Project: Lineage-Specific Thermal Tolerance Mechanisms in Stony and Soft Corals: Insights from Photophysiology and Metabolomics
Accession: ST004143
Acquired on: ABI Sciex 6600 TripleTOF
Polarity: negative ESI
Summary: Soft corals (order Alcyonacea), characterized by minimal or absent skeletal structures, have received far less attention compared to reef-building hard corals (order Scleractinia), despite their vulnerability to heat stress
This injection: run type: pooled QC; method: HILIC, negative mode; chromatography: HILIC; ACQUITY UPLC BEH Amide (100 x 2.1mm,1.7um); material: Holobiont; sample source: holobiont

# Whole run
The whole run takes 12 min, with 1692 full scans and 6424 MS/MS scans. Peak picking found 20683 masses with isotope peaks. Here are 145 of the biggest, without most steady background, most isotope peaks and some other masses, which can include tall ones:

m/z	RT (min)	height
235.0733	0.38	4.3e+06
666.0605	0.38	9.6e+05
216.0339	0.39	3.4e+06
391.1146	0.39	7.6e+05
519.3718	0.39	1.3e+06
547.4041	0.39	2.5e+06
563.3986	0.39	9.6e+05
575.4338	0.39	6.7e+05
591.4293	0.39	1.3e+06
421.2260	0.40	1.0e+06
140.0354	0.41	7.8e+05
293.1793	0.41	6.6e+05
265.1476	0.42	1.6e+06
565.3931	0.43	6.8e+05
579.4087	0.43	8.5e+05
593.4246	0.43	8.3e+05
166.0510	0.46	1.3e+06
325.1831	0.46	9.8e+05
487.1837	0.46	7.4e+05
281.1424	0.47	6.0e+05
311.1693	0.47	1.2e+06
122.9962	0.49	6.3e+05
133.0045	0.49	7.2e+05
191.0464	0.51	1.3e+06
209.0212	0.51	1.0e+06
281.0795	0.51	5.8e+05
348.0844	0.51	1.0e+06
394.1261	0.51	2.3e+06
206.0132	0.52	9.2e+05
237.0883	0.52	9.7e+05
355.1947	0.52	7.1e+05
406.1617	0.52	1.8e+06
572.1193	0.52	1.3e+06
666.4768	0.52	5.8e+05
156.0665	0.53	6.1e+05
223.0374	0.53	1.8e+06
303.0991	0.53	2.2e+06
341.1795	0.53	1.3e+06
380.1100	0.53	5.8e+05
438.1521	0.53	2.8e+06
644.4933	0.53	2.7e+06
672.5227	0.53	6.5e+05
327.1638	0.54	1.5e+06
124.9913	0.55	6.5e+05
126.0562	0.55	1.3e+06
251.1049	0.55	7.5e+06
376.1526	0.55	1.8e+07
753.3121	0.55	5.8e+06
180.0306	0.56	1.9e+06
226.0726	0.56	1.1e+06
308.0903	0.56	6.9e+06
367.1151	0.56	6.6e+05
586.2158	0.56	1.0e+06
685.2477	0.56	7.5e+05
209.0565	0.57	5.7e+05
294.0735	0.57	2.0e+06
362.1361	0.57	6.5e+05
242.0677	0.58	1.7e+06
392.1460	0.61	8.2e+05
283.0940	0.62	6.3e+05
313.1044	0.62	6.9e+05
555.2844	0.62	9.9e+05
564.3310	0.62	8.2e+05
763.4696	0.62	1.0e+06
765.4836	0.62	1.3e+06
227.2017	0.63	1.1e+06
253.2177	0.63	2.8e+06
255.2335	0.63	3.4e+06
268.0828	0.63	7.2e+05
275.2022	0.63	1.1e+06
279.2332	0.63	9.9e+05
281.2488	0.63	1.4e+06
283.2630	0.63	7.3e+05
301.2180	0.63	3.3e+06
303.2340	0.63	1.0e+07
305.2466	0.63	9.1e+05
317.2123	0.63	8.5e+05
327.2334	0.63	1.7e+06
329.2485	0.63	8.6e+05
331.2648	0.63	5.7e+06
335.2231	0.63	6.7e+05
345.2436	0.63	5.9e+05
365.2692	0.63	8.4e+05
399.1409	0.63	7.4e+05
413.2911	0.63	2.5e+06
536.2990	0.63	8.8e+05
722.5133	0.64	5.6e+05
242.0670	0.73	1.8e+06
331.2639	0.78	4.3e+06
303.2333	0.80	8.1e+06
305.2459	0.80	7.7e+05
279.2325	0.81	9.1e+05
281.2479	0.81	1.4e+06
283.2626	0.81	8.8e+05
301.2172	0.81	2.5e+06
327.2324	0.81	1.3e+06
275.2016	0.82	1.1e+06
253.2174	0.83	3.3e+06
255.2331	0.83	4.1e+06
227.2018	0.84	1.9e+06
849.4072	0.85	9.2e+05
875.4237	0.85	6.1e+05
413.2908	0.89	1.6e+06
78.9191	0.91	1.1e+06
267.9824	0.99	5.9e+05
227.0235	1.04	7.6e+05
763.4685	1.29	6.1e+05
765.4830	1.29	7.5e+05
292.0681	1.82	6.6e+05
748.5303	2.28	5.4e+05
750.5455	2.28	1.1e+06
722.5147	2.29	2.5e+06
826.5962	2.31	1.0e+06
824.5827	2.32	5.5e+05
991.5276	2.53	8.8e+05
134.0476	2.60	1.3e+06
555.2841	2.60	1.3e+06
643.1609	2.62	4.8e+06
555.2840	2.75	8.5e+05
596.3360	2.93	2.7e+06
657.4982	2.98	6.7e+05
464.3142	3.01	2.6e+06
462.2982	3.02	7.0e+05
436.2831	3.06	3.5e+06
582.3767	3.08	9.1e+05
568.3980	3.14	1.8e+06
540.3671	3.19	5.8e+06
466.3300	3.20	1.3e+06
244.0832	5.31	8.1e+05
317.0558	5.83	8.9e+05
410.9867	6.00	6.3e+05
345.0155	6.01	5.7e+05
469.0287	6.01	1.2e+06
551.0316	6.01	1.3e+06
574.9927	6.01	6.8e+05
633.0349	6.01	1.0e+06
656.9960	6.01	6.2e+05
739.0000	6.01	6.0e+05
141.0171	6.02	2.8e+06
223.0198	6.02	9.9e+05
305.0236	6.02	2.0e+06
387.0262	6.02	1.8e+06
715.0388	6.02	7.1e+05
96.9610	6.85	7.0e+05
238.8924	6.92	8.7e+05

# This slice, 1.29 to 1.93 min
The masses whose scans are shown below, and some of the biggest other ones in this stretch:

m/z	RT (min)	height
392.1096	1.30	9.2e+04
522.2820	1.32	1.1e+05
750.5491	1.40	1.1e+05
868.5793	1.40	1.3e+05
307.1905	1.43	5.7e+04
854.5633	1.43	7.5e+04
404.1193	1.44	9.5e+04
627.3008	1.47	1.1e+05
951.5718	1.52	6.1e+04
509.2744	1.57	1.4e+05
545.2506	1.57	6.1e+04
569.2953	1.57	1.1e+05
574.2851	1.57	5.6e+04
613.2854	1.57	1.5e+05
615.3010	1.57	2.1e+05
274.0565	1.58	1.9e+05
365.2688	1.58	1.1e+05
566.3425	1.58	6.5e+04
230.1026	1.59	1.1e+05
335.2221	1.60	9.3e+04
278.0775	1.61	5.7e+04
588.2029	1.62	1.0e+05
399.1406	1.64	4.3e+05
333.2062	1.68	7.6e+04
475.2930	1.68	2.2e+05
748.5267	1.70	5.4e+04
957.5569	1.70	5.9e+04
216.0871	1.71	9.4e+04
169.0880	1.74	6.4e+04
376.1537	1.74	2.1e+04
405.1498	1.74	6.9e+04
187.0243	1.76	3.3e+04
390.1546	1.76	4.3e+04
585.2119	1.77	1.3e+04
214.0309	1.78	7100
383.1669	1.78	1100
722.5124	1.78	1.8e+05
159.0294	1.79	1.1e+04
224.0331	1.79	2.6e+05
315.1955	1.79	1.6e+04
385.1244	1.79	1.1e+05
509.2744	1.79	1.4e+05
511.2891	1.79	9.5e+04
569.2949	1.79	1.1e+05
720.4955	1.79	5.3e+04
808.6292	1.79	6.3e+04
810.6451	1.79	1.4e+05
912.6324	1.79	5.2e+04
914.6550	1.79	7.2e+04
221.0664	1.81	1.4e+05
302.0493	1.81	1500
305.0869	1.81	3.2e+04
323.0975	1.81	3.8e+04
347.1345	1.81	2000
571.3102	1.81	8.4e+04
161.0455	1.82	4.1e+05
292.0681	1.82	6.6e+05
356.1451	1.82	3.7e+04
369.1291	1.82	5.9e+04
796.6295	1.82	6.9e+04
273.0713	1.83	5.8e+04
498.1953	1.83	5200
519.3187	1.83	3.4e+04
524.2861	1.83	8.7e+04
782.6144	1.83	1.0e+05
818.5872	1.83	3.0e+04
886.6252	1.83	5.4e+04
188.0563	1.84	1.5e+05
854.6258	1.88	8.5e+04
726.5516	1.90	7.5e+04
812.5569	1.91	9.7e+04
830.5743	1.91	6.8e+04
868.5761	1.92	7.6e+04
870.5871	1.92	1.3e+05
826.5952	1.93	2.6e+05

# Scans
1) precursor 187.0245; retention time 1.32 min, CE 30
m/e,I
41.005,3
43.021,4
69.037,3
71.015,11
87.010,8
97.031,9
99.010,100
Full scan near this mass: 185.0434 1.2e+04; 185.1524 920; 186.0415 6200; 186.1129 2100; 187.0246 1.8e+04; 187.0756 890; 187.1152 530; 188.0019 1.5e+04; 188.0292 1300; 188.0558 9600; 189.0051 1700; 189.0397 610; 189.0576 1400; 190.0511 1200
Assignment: By mass alone: 87.010 C3H3O3-, 71.015 C3H3O2-. Formula: undetermined. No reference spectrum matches.

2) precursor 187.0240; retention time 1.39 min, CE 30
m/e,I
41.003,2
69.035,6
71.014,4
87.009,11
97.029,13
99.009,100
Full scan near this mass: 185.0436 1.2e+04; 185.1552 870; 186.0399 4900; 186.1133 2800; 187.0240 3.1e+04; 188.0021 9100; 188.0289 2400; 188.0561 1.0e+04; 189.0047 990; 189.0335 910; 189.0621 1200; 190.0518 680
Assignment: C7H7O6-; most likely C7H8O6 as [M-H]-. No structure assigned. Estimated probability 0.98.
Chance of each structure for C7H8O6 [M-H]-: 2,4-dioxoheptanedioic acid, O=C(O)CCC(=O)CC(=O)C(=O)O (in silico) (12%); 2,4-dihydroxy-6-methylidene-5-oxooxane-2-carboxylic acid, C=C1OC(O)(C(=O)O)CC(O)C1=O (4%); other (84%)
Peak formulas, by exact mass: 69.035: C4H5O- (loss of C3H2O5); 87.009: C3H3O3- (loss of C4H4O3); 97.029: C5H5O2- (loss of C2H2O4); 99.009: C4H3O3- (loss of C3H4O3)

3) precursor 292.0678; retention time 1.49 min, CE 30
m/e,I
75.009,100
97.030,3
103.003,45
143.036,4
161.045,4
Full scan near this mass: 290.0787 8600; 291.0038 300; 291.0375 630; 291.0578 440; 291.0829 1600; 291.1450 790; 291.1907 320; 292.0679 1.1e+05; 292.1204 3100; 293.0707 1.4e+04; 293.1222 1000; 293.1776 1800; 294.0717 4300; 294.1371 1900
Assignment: Tentative formulas, best first: C10H14NO9- 0.82; C11H18NO4S2- 0.11. Top candidate: [M-H]- of C10H15NO9. Under C10H14NO9-: fragment formulas: 103.003 C3H3O4-, 75.009 C2H3O3-. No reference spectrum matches.

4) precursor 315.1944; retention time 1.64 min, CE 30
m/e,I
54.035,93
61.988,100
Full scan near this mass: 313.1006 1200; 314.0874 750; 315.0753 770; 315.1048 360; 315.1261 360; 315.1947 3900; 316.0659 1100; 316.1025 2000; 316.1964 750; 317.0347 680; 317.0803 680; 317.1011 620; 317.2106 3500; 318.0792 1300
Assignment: Composition C20H27O3-; not identified further. A better scan would help confirm this. Some main peaks are unassigned, so the spectrum may be mixed.

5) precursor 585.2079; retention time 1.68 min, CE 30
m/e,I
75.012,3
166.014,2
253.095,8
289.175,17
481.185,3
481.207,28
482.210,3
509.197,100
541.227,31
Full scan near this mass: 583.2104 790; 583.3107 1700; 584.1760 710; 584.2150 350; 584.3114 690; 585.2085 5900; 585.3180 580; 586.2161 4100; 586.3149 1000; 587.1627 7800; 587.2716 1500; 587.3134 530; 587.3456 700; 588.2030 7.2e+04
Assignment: Formula: undetermined. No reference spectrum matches.

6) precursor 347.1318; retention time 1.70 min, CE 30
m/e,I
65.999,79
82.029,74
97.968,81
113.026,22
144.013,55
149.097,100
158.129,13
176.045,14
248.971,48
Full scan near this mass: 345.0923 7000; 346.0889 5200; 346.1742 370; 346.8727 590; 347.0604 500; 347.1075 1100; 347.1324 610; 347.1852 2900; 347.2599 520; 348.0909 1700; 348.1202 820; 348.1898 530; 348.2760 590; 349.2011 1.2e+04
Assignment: Best ion formula, uncertain: C22H19O4-. Possibly formed in the source. Some main peaks are unassigned, so the spectrum may be mixed. The spectrum may be mixed.

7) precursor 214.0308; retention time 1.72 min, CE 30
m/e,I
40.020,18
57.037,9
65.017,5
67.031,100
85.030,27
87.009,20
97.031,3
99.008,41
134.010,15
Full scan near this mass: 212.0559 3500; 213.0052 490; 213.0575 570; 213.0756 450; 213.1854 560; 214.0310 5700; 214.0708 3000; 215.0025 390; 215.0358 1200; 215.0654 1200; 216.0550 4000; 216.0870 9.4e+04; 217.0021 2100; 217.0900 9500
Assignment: By mass alone: 87.009 C3H3O3-, 85.030 C4H5O2-, 67.031 C3H3N2-, 40.020 C2H2N-. Formula: undetermined. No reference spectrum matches.

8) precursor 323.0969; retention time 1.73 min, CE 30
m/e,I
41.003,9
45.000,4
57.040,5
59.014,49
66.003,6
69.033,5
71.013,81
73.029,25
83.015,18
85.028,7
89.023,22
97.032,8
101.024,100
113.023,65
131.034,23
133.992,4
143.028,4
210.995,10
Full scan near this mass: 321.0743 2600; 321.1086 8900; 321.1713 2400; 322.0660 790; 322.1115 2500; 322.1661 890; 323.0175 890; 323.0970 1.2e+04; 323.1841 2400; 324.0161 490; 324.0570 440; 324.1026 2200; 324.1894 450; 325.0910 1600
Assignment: Composition C12H19O10-; not identified further. Possibly formed in the source. Estimated probability 0.95.
Peak formulas, by exact mass: 41.003: C2HO-; 59.014: C2H3O2-; 69.033: C4H5O-; 71.013: C3H3O2-; 73.029: C3H5O2-; 89.023: C3H5O3-; 101.024: C4H5O3-; 113.023: C5H5O3-; 131.034: C5H7O4- (loss of C7H12O6)

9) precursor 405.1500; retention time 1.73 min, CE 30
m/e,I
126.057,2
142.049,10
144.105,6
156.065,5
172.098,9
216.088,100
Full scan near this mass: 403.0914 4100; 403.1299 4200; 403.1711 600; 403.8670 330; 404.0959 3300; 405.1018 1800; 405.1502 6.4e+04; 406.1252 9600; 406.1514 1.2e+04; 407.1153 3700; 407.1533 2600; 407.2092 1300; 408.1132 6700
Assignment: Tentative formulas, best first: C16H25N2O10- 0.38; C20H25N2O5S- 0.11. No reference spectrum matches.

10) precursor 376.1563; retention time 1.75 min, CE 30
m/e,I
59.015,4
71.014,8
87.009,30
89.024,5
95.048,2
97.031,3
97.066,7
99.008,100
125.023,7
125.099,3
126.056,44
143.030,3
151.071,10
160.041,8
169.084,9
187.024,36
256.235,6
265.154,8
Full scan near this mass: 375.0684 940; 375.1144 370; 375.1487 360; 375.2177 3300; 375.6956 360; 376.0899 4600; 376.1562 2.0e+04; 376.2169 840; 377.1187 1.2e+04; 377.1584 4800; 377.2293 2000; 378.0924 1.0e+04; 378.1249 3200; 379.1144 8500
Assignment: By mass alone: 89.024 C3H5O3-, 87.009 C3H3O3-, 71.014 C3H3O2-. Formula: undetermined. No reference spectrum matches.

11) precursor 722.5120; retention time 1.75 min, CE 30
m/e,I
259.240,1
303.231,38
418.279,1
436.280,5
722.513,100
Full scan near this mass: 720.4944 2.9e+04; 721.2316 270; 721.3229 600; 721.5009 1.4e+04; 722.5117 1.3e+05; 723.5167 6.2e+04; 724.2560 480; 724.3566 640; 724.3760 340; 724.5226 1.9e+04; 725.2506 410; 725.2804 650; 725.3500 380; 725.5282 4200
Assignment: C41H73NO7P-; most likely C41H74NO7P as [M-H]-. No structure assigned. Estimated probability 0.99. Class: Glycerophospholipids.
Peak formulas, by exact mass: 303.231: C20H31O2-; 436.280: C21H43NO6P-; 722.513: C41H73NO7P- (precursor)

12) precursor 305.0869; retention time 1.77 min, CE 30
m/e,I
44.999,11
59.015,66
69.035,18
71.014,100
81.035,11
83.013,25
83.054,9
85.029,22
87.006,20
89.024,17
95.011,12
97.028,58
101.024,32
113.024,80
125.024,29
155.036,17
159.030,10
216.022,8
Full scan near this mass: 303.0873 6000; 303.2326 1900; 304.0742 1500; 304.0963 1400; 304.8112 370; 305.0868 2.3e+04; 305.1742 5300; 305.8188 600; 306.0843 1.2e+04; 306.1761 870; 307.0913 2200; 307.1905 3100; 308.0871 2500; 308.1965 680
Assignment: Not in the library, but it fragments like 2-methylidene-4-[(2R,3R,4S,5S,6R)-3,4,5-trihydroxy-6-(hydroxymethyl)oxan-2-yl]oxybutanoic acid (C=C(CCOC1OC(CO)C(O)C(O)C1O)C(=O)O) offset by +27.9949 = +CO. 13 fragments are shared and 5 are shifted. Ion C12H17O9-, neutral C12H18O9. Treat the relationship as a lead only.
Peak formulas, by exact mass: 44.999: CHO2-; 59.015: C2H3O2-; 69.035: C4H5O-; 71.014: C3H3O2-; 83.013: C4H3O2-; 85.029: C4H5O2-; 89.024: C3H5O3-; 97.028: C5H5O2-; 101.024: C4H5O3-; 113.024: C5H5O3- (loss of C7H12O6); 125.024: C6H5O3- (loss of C6H12O6); 159.030: C6H7O5- (loss of C6H10O4)

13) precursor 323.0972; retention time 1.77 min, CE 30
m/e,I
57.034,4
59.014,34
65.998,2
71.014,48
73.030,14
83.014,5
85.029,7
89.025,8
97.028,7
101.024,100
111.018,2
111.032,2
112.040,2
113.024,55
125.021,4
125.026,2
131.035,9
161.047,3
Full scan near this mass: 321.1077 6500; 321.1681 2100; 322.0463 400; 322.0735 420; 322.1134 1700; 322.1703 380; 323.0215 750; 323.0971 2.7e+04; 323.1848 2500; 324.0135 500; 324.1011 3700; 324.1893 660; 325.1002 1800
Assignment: Composition C12H19O10-; not identified further. Possibly formed in the source. Estimated probability 0.95.
Peak formulas, by exact mass: 57.034: C3H5O-; 59.014: C2H3O2-; 71.014: C3H3O2-; 73.030: C3H5O2-; 83.014: C4H3O2-; 85.029: C4H5O2-; 89.025: C3H5O3-; 97.028: C5H5O2-; 101.024: C4H5O3-; 113.024: C5H5O3-; 131.035: C5H7O4- (loss of C7H12O6)

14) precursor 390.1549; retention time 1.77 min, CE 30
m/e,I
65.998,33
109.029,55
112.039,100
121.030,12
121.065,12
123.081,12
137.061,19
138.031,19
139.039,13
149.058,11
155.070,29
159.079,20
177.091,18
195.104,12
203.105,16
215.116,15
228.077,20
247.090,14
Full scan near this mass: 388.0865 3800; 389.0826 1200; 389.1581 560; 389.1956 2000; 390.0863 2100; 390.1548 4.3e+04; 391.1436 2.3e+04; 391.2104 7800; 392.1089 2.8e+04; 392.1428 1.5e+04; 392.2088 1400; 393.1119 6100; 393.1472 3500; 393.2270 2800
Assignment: C20H24NO7-; most likely C20H25NO7 as [M-H]-. No structure assigned. Estimated probability 0.90.
Peak formulas, by exact mass: 65.998: C3NO-; 109.029: C6H5O2-; 112.039: C5H6NO2-; 121.030: C7H5O2-; 121.065: C8H9O-; 123.081: C8H11O-; 137.061: C8H9O2-; 139.039: C7H7O3-; 155.070: C8H11O3-; 177.091: C11H13O2-; 195.104: C11H15O3- (loss of C9H9NO4)

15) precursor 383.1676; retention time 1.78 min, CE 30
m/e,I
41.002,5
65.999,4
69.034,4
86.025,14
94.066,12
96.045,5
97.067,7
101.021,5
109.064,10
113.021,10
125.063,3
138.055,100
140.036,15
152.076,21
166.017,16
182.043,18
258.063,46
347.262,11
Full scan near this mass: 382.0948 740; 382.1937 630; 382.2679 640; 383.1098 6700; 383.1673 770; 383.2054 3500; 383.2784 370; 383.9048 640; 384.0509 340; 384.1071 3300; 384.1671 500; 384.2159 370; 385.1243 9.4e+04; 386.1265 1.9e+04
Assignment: By mass alone: 97.067 C6H9O-, 94.066 C6H8N-, 86.025 C3H4NO2-. Formula: undetermined. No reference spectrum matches. The spectrum may be mixed.

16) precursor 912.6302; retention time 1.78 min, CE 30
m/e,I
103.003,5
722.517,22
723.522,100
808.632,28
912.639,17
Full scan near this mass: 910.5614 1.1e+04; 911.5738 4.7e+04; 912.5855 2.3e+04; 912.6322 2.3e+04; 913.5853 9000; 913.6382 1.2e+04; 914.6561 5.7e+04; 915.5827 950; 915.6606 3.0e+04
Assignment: Best ion formula, uncertain: C50H91NO11P-. Another ion of the same compound would help confirm this. Estimated probability 0.63. The spectrum may be mixed.
Peak formulas, by exact mass: 103.003: C3H3O4-; 723.522: C38H76O10P- (loss of C12H15NO); 912.639: C50H91NO11P- (precursor)

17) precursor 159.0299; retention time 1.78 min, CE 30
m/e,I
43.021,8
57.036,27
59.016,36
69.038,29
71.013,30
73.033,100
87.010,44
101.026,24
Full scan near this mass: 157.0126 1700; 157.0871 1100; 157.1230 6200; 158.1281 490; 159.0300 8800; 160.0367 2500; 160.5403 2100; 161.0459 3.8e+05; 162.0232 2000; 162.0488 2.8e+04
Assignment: Comes out with scan 12, whose fragments include this mass, so it may be a piece formed before the scan. Going by this scan only: Best ion formula, uncertain: C6H7O5-. Some main peaks are unassigned, so the spectrum may be mixed.

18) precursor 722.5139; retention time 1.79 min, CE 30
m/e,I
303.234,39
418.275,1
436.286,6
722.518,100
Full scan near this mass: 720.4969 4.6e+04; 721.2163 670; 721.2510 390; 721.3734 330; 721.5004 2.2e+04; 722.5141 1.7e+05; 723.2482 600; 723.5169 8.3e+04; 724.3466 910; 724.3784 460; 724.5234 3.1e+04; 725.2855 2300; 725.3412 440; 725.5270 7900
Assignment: C41H73NO7P-; most likely C41H74NO7P as [M-H]-. No structure assigned. Estimated probability 0.99. Class: Glycerophospholipids.
Peak formulas, by exact mass: 303.234: C20H31O2-; 436.286: C21H43NO6P-; 722.518: C41H73NO7P- (precursor)

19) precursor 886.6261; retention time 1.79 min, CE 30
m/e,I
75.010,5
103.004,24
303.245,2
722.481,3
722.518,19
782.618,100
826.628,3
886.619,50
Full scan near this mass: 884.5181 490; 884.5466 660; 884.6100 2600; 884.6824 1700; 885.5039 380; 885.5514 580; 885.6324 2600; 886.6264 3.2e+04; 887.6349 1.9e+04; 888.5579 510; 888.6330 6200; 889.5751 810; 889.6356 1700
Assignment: Best ion formula, uncertain: C48H89NO11P-. Another ion of the same compound would help confirm this. Estimated probability 0.55.
Peak formulas, by exact mass: 103.004: C3H3O4-; 886.619: C48H89NO11P- (precursor)

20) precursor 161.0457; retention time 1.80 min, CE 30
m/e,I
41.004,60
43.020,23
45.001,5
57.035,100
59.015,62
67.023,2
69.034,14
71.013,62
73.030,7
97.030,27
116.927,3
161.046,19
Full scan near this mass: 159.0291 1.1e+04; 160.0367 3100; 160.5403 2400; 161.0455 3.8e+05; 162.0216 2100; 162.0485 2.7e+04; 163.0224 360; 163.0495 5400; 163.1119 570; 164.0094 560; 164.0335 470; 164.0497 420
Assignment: Level 3: related to the [M-H]- ion of 2,3,4,5-tetrahydroxy-6-oxohexanoic acid, O=CC(O)C(O)C(O)C(O)C(=O)O, with -O2 (-31.9898 Da). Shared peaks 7, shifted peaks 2. That gives C6H10O5 ([M-H]-). The scaffold is a hypothesis.
Peak formulas, by exact mass: 41.004: C2HO- (loss of C4H8O4); 57.035: C3H5O- (loss of C3H4O4); 59.015: C2H3O2- (loss of C4H6O3); 69.034: C4H5O- (loss of C2H4O4); 71.013: C3H3O2- (loss of C3H6O3); 73.030: C3H5O2- (loss of C3H4O3); 161.046: C6H9O5- (precursor)

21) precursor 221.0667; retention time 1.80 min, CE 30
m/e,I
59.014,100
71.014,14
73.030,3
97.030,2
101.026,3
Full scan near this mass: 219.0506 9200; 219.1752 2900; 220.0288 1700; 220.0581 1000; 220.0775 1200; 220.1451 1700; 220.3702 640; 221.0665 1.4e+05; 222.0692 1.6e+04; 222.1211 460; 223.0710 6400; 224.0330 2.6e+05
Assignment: Appears at about the same time as scan 20, and together they fit one molecule, C6H10O5, as [M-H]- there and [M+CH3COO]- here. That would make the ion C8H13O7-.
Chance of each structure for C8H14O7 [M-H]-: CC(=O)OCC(O)C1OC(O)C(O)C1O (10%); CC(=O)OCC1OC(O)C(O)C(O)C1O (10%); [(2S,3R,5S,6R)-2,3,4,5,6-pentahydroxycyclohexyl] acetate, CC(=O)OC1C(O)C(O)C(O)C(O)C1O (4%); CC(=O)OC1OC(C(O)CO)C(O)C1O (3%); other (73%)
Peak formulas, by exact mass: 59.014: C2H3O2- (loss of C6H10O5); 71.014: C3H3O2- (loss of C5H10O5)

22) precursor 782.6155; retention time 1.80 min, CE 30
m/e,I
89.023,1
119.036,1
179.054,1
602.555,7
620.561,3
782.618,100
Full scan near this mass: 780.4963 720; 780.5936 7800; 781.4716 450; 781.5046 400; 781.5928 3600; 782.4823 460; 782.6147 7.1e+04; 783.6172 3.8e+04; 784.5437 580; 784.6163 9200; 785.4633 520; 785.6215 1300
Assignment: Appears at about the same time as scan 19, which has this ion among its fragments, so it may be a piece broken off in the ion source. Without that clue: [M-H]- of HexCer 39:2;O3, C45H85NO9. Estimated probability 0.98.
Peak formulas, by exact mass: 89.023: C3H5O3-; 119.036: C4H7O4-; 602.555: C39H72NO3- (loss of C6H12O6); 620.561: C39H74NO4- (loss of C6H10O5); 782.618: C45H84NO9- (precursor)

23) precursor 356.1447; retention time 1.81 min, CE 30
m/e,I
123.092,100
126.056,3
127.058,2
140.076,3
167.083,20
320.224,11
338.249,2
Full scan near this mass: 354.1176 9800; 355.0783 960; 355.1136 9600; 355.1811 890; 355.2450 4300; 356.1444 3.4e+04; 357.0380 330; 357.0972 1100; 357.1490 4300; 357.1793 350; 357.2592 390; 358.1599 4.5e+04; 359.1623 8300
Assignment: By mass alone: 123.092 C7H11N2-. Tentative formulas, best first: C19H22N3O2S- 0.44. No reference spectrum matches.

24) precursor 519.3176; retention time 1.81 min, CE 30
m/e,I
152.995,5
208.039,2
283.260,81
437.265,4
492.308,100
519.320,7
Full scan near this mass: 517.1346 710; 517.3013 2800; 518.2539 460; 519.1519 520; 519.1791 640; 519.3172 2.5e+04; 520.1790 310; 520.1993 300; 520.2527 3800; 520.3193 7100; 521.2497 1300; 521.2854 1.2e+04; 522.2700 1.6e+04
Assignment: Neutral losses: HCN to 492.308. Tentative formulas, best first: C27H43N4O6- 0.12. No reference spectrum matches.

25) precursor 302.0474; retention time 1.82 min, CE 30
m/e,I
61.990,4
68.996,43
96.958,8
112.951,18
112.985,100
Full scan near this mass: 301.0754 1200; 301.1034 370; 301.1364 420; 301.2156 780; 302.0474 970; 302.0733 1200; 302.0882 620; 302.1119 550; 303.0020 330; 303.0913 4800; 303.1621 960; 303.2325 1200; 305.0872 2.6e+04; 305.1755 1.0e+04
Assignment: C9H11F3NO7-; most likely C7H11NO5 as [M+CF3COO]-. No structure assigned. Another ion of the same compound would help confirm this. Estimated probability 0.74. The spectrum may be mixed.
Peak formulas, by exact mass: 68.996: CF3-; 112.985: C2F3O2- (loss of C7H11NO5)

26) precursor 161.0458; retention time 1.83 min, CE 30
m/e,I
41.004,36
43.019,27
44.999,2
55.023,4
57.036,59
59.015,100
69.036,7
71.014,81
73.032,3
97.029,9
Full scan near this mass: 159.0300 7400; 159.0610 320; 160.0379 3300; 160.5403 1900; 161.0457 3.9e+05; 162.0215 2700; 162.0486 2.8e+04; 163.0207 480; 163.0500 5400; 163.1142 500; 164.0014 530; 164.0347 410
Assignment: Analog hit: 2,3,4,5-tetrahydroxy-6-oxohexanoic acid | O=CC(O)C(O)C(O)C(O)C(=O)O | [M-H]- | delta -31.9898 | -O2. (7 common, 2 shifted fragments) Formula C6H10O5, [M-H]-. Probably two oxygens fewer; the site is not known. Treat the relationship as a lead only.
Peak formulas, by exact mass: 41.004: C2HO- (loss of C4H8O4); 43.019: C2H3O- (loss of C4H6O4); 44.999: CHO2- (loss of C5H8O3); 57.036: C3H5O- (loss of C3H4O4); 59.015: C2H3O2- (loss of C4H6O3); 71.014: C3H3O2- (loss of C3H6O3)

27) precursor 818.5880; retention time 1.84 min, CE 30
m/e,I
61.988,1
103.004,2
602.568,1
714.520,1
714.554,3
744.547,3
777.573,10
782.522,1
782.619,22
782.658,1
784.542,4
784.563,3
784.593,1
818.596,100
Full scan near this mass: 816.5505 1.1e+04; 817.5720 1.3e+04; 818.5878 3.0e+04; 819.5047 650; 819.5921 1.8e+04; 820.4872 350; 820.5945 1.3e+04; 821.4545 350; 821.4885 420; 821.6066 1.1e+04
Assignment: Comes out with scan 22, and the two masses fit one molecule, C45H85NO9, as [M-H]- there and [M+Cl]- here. Probably HexCer 39:2;O3, C45H85NO9, as [M+Cl]-. Another ion of the same compound would help confirm this. Estimated probability 0.88.
Peak formulas, by exact mass: 103.004: C3H3O4-; 714.520: C44H73ClNO4-; 714.554: C40H76NO9- (loss of C5H9Cl); 744.547: C42H79ClNO7- (loss of C3H6O2); 782.619: C45H84NO9- (loss of HCl); 784.542: C44H79ClNO8-; 818.596: C45H85ClNO9- (precursor)

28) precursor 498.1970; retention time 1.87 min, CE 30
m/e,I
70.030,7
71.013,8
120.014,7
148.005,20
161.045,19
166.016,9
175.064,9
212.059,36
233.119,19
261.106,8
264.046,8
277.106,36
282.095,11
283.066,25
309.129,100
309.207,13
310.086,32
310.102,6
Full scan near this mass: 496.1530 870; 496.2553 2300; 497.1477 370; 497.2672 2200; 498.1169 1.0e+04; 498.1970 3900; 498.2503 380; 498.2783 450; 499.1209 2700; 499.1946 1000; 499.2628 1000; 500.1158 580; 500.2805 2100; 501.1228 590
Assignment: By mass alone: 71.013 C3H3O2-, 70.030 C3H4NO-. Tentative formulas, best first: C27H32NO6S- 0.30. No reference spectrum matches. The spectrum may be mixed.

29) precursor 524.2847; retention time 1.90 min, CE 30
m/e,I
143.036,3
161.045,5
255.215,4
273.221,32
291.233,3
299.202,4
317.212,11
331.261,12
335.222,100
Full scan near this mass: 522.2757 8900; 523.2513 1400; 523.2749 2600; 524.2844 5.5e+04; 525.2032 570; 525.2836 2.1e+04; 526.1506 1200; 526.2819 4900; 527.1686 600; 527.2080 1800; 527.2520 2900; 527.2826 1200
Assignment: Tentative formulas, best first: C27H42NO9- 0.73. Top candidate: [M-H]- of C27H43NO9. Under C27H42NO9-: peaks explained: 335.222 C20H31O4-, 331.261 C22H35O2-, 317.212 C20H29O3-, 299.202 C20H27O2-, 273.221 C19H29O-, 161.045 C6H9O5-. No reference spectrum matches.

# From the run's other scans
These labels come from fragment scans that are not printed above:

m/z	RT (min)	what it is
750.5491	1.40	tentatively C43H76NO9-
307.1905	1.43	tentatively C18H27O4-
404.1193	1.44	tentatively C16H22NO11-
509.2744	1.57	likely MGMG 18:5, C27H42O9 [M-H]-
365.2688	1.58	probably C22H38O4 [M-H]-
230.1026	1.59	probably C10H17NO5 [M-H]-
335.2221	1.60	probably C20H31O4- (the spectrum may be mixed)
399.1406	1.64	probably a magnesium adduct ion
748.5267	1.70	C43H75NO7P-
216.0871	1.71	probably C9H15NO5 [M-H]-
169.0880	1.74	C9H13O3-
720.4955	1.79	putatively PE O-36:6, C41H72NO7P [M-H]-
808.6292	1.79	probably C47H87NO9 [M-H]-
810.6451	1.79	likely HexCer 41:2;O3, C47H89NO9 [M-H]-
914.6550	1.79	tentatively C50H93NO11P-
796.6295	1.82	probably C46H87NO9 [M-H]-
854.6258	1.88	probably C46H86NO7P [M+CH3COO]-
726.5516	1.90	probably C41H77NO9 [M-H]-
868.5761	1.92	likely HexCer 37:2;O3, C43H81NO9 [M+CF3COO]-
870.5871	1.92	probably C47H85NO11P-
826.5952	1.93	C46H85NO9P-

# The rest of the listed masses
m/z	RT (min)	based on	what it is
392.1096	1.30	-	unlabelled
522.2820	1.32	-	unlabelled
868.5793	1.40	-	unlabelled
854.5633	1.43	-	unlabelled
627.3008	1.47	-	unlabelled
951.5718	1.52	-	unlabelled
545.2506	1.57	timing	probably [M+Cl]- of the molecule that gives 509.2744 (likely MGMG 18:5)
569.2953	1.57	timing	probably [M+CH3COO]- of the molecule that gives 509.2744 (likely MGMG 18:5)
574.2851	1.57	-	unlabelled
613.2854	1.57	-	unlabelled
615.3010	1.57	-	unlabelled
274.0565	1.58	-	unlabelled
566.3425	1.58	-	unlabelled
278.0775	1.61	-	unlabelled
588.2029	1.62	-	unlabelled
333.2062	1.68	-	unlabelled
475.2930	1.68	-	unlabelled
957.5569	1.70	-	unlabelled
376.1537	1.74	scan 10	unlabelled
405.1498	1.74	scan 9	unlabelled
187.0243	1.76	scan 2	probably C7H8O6 [M-H]-
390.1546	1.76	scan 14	probably C20H25NO7 [M-H]-
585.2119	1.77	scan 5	unlabelled
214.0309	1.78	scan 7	unlabelled
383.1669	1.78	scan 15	unlabelled
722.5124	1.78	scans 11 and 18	probably C41H74NO7P [M-H]-
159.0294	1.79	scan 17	tentatively C6H7O5- (the spectrum may be mixed)
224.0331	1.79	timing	probably [M+Cl]- of the molecule that gives 302.0493 (C7H11NO5)
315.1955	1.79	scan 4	probably C20H27O3- (the spectrum may be mixed)
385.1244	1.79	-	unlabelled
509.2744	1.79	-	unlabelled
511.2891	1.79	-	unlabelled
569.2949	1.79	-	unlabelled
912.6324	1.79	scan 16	tentatively C50H91NO11P- (the spectrum may be mixed)
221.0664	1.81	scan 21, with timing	probably [M+CH3COO]- of the molecule that gives 161.0455 (C6H10O5)
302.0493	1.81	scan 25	probably C7H11NO5 [M+CF3COO]- (the spectrum may be mixed)
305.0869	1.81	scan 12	C12H17O9-
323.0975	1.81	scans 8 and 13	C12H19O10-
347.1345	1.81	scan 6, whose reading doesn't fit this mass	unlabelled
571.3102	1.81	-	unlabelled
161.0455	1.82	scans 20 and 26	probably C6H10O5 [M-H]-
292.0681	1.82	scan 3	unlabelled
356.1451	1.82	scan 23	unlabelled
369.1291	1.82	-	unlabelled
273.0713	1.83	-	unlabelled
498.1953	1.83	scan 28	unlabelled
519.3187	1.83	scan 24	unlabelled
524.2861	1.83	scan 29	unlabelled
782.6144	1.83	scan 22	HexCer 39:2;O3, C45H85NO9 [M-H]-
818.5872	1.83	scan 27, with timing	probably [M+Cl]- of the molecule that gives 782.6144 (HexCer 39:2;O3)
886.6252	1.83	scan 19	tentatively C48H89NO11P-
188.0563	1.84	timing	probably [M-H]- of the molecule that gives 302.0493 (C7H11NO5)
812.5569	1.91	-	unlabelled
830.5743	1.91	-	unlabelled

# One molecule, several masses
- At 1.57 min, 3 masses probably come from one molecule, likely MGMG 18:5 (C27H42O9): 509.2744 [M-H]-, 569.2953 [M+CH3COO]- and 545.2506 [M+Cl]-.
- At 1.81 min, 3 masses probably come from one molecule, C7H11NO5: 302.0493 [M+CF3COO]-, 188.0563 [M-H]- and 224.0331 [M+Cl]-.
- At 1.82 min, 2 masses probably come from one molecule, C6H10O5: 161.0455 [M-H]- and 221.0664 [M+CH3COO]-.
- At 1.83 min, 2 masses probably come from one molecule, HexCer 39:2;O3 (C45H85NO9): 782.6144 [M-H]- and 818.5872 [M+Cl]-.